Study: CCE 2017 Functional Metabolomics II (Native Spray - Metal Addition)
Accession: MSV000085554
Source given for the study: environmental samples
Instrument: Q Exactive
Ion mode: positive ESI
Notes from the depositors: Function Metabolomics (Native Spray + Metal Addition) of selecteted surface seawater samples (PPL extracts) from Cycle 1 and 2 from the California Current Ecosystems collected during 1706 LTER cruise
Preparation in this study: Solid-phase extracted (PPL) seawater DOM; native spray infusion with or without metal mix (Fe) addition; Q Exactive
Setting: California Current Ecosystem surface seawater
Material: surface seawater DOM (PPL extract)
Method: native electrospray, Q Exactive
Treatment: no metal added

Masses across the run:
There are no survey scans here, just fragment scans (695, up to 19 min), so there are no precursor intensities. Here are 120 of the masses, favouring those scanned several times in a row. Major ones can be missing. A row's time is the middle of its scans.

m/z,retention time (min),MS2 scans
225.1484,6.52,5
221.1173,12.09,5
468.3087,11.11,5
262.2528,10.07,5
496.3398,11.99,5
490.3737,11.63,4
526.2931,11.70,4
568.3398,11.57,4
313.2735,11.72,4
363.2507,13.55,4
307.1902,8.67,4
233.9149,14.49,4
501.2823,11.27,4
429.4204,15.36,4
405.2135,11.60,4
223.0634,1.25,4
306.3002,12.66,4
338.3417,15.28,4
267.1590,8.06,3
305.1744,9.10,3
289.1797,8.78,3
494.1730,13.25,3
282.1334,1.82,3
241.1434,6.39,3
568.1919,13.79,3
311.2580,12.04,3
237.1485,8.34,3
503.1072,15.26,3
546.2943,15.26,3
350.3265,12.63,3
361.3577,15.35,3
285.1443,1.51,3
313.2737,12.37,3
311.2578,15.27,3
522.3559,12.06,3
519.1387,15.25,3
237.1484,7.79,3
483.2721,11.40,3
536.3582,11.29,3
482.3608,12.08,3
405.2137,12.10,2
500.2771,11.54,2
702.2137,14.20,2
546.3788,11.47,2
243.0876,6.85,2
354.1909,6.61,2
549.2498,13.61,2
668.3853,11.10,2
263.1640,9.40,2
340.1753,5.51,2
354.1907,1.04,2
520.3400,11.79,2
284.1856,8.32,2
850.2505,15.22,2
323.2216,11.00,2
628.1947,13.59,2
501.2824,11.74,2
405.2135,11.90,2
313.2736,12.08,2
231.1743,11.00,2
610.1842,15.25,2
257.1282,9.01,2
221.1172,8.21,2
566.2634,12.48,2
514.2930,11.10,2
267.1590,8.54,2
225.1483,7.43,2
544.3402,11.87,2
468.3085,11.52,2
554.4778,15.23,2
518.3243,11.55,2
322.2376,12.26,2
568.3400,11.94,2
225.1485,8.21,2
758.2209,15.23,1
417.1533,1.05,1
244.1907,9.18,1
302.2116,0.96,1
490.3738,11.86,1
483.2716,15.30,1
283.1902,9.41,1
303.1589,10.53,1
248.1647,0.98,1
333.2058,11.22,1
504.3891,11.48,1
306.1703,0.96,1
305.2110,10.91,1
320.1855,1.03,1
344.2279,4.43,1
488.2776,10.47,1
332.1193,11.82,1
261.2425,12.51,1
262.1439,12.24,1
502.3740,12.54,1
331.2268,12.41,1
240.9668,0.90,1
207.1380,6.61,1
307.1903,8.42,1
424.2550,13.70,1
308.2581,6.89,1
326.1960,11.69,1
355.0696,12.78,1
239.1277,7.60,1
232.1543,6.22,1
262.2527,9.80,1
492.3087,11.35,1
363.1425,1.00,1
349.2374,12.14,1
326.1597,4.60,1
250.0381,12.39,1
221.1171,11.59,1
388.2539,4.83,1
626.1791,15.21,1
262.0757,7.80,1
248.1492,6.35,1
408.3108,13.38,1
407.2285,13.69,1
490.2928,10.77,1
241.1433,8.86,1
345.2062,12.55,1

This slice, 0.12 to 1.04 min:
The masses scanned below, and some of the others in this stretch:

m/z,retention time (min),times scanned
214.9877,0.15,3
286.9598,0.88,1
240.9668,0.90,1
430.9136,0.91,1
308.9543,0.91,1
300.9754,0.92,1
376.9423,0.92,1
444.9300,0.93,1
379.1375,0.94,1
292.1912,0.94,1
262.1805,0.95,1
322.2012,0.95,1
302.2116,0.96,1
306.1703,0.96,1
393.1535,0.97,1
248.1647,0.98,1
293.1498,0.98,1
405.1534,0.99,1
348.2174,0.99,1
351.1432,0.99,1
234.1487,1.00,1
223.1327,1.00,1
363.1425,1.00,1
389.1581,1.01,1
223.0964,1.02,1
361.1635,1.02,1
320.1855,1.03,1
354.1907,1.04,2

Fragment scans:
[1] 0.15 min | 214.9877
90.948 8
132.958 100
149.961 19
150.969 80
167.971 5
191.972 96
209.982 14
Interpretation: Reads as inorganic or metal-containing ion.

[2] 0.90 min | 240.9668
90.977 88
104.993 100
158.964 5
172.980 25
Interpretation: Probably not a sample metabolite as such: salt cluster ion, C4H5O6Na4+.

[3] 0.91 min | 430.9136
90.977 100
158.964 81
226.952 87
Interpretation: Reads as salt cluster ion.

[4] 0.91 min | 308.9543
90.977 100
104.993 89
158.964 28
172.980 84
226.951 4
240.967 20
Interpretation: Reads as inorganic or metal-containing ion.

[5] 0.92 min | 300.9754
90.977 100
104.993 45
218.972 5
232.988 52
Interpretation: Reads as inorganic or metal-containing ion.

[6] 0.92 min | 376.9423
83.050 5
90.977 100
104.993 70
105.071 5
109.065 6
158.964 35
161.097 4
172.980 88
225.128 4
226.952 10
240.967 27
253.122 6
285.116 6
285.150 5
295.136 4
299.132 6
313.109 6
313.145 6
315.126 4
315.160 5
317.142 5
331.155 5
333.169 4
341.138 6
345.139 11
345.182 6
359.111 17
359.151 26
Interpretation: Probably not a sample metabolite as such: salt cluster ion, C6H3O6F6Na4+.

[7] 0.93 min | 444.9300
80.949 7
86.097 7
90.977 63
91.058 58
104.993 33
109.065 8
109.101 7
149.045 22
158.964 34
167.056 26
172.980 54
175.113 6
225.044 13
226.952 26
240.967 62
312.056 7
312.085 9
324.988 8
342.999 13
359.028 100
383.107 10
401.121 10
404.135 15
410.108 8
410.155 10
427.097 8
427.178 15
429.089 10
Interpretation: Small ions: 149.045 C5H9O5+, 109.101 C8H13+, 109.065 C7H9O+.

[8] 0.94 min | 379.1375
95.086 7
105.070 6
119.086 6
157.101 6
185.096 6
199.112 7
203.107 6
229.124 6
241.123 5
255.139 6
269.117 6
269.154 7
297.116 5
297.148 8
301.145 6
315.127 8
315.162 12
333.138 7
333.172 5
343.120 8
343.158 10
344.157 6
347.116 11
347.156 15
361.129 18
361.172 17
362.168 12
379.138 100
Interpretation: Mass differences fit H2O to 361.129, C6H8O6 to 203.107. Tentative composition C17H24NaO8+. A better scan would help confirm this.

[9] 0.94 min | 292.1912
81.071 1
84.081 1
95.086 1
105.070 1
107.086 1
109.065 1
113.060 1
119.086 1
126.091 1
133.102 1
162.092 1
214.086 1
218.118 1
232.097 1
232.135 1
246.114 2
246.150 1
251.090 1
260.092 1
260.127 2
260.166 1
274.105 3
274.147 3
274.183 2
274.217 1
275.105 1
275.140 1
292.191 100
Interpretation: Mass differences fit H2O to 274.183, CH4O to 260.166, C2H6O to 246.150. Assigned ions: 232.135 C14H18NO2+, 218.118 C13H16NO2+, 105.070 C8H9+. Tentative composition C17H26NO3+.

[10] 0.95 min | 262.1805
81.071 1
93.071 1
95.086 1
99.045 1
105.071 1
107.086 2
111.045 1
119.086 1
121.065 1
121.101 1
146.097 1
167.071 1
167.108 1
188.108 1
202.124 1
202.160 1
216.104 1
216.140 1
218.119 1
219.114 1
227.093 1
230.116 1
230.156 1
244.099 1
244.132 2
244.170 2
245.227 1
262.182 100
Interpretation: Mass differences fit CH4O to 230.156, C2H6O to 216.140, C2H4O2 to 202.160. Peaks explained: 121.101 C9H13+, 119.086 C9H11+, 107.086 C8H11+, 95.086 C7H11+, 93.071 C7H9+, 81.071 C6H9+. Tentative composition C16H24NO2+.

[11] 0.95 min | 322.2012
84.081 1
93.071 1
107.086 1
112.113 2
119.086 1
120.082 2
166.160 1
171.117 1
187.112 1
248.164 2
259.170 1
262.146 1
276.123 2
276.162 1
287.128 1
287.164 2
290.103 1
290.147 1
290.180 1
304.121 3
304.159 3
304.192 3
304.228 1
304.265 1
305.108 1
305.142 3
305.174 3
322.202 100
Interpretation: Mass differences fit H2O to 304.192, H2O + NH3 to 287.164. Fragments: 304.192 C18H26NO3+, 287.164 C18H23O3+, 112.113 C7H14N+. Tentative composition C18H28NO4+.

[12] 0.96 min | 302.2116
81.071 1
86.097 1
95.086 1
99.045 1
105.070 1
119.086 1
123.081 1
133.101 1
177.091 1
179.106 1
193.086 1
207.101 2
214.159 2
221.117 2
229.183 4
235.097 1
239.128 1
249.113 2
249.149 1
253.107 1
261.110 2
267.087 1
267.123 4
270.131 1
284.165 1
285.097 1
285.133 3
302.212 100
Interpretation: Small ions: 133.101 C10H13+, 123.081 C8H11O+, 99.045 C5H7O2+, 86.097 C5H12N+, 81.071 C6H9+. Commonly read as 86.097 (leucine or isoleucine immonium), though other structures fit.

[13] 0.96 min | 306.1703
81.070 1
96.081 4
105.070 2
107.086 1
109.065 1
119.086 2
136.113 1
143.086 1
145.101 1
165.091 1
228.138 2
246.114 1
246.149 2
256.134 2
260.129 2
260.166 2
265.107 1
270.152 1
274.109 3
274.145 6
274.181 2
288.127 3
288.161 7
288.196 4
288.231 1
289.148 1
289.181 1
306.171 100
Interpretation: Assigned ions: 288.161 C17H22NO3+, 274.145 C16H20NO3+, 228.138 C15H18NO+, 96.081 C6H10N+. Composition C17H24NO4+; not identified further.
Ranked candidates for C17H23NO4 [M+H]+:
COC1CC=C2CCN3CCCC4(O)COC(=O)C=C4C23C1 (0.28)
CC1=CC(C2CCC3C4C(CCCN23)OC(=O)C4C)OC1=O (0.07)
COC1CC=C2CCN3CCCC4(CO)OC(=O)C=C4C23C1 (0.05)
none of these (0.60)

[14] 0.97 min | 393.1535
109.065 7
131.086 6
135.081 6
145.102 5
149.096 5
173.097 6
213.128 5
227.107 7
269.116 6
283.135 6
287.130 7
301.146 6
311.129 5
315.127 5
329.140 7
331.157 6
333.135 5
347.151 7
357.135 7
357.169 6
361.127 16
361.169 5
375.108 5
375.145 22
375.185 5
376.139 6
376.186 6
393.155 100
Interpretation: Mass differences fit H2O to 375.145. Small ions: 149.096 C10H13O+, 145.102 C11H13+, 135.081 C9H11O+, 131.086 C10H11+, 109.065 C7H9O+.

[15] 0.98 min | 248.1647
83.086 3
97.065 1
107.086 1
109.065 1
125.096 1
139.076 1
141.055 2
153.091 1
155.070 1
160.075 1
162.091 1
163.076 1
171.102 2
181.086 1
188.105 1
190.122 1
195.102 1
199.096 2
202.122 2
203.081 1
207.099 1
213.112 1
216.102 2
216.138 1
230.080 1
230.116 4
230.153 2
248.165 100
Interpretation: Peaks explained: 153.091 C9H13O2+, 83.086 C6H11+. Composition C15H22NO2+; not identified further.

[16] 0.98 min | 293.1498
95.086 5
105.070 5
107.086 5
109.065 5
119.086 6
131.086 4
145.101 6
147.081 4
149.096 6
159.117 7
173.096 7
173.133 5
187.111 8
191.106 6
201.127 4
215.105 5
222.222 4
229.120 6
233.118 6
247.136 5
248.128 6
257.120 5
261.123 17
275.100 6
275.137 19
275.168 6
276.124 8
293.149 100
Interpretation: Mass differences fit NH3 to 276.124, CH3NO to 248.128, C6H6 to 215.105. Peaks explained: 276.124 C15H18NO4+, 173.096 C12H13O+, 159.117 C12H15+, 149.096 C10H13O+. Tentative composition C15H21N2O4+.

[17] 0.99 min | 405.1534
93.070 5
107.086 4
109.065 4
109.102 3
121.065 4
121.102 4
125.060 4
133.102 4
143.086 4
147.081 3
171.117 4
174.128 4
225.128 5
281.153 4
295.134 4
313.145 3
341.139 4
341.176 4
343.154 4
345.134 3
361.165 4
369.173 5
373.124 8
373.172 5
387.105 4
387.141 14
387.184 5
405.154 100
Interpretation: Mass differences fit CO2 to 361.165, C2H4O2 to 345.134, CH2O2 + H2O to 341.139. Tentative composition C19H26NaO8+. A better scan would help confirm this.

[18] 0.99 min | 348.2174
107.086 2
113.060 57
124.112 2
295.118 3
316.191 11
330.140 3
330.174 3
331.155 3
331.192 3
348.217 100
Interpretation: Mass differences fit CH4O to 316.191. Peaks explained: 331.192 C20H27O4+, 316.191 C19H26NO3+, 113.060 C6H9O2+, 107.086 C8H11+. Tentative composition C20H30NO4+.

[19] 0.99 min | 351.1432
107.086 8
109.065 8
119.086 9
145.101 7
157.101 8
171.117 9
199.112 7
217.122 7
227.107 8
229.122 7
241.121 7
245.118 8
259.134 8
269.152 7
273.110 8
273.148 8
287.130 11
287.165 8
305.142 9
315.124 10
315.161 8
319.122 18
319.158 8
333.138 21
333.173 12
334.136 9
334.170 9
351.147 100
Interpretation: Tentative composition C18H23O7+. A better scan would help confirm this.

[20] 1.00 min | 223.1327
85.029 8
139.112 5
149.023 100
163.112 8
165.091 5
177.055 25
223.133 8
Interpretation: Fragment formulas: 165.091 C10H13O2+, 163.112 C11H15O+, 139.112 C9H15O+, 85.029 C4H5O2+. C13H19O3+; most likely C13H18O3 as [M+H]+. No structure assigned. Some main peaks are unassigned, so the spectrum may be mixed.

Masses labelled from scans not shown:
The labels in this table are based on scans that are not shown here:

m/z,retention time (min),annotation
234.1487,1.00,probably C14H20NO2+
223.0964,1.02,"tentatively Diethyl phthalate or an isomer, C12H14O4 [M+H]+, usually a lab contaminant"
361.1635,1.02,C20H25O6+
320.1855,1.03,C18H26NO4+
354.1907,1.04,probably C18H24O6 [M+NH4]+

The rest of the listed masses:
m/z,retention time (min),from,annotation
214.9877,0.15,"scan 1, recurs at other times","probably an inorganic or metal-containing ion (perhaps background, or a peak's tail)"
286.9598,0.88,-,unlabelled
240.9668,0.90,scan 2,probably a salt cluster ion
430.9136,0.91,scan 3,probably a salt cluster ion
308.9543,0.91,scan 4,probably an inorganic or metal-containing ion
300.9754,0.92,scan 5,probably an inorganic or metal-containing ion
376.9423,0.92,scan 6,probably a salt cluster ion
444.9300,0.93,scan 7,unlabelled
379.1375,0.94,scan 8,tentatively C17H24NaO8+
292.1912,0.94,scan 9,tentatively C17H26NO3+
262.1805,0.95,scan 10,tentatively C16H24NO2+
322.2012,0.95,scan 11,tentatively C18H28NO4+
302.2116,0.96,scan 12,unlabelled
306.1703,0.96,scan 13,C17H24NO4+
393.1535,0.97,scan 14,unlabelled
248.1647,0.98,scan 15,probably C15H22NO2+
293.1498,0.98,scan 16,tentatively C15H21N2O4+
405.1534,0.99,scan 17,tentatively C19H26NaO8+
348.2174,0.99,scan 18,tentatively C20H30NO4+
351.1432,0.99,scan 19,tentatively C18H23O7+
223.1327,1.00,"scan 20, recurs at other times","probably C13H18O3 [M+H]+ (the spectrum may be mixed) (perhaps background, or a peak's tail)"
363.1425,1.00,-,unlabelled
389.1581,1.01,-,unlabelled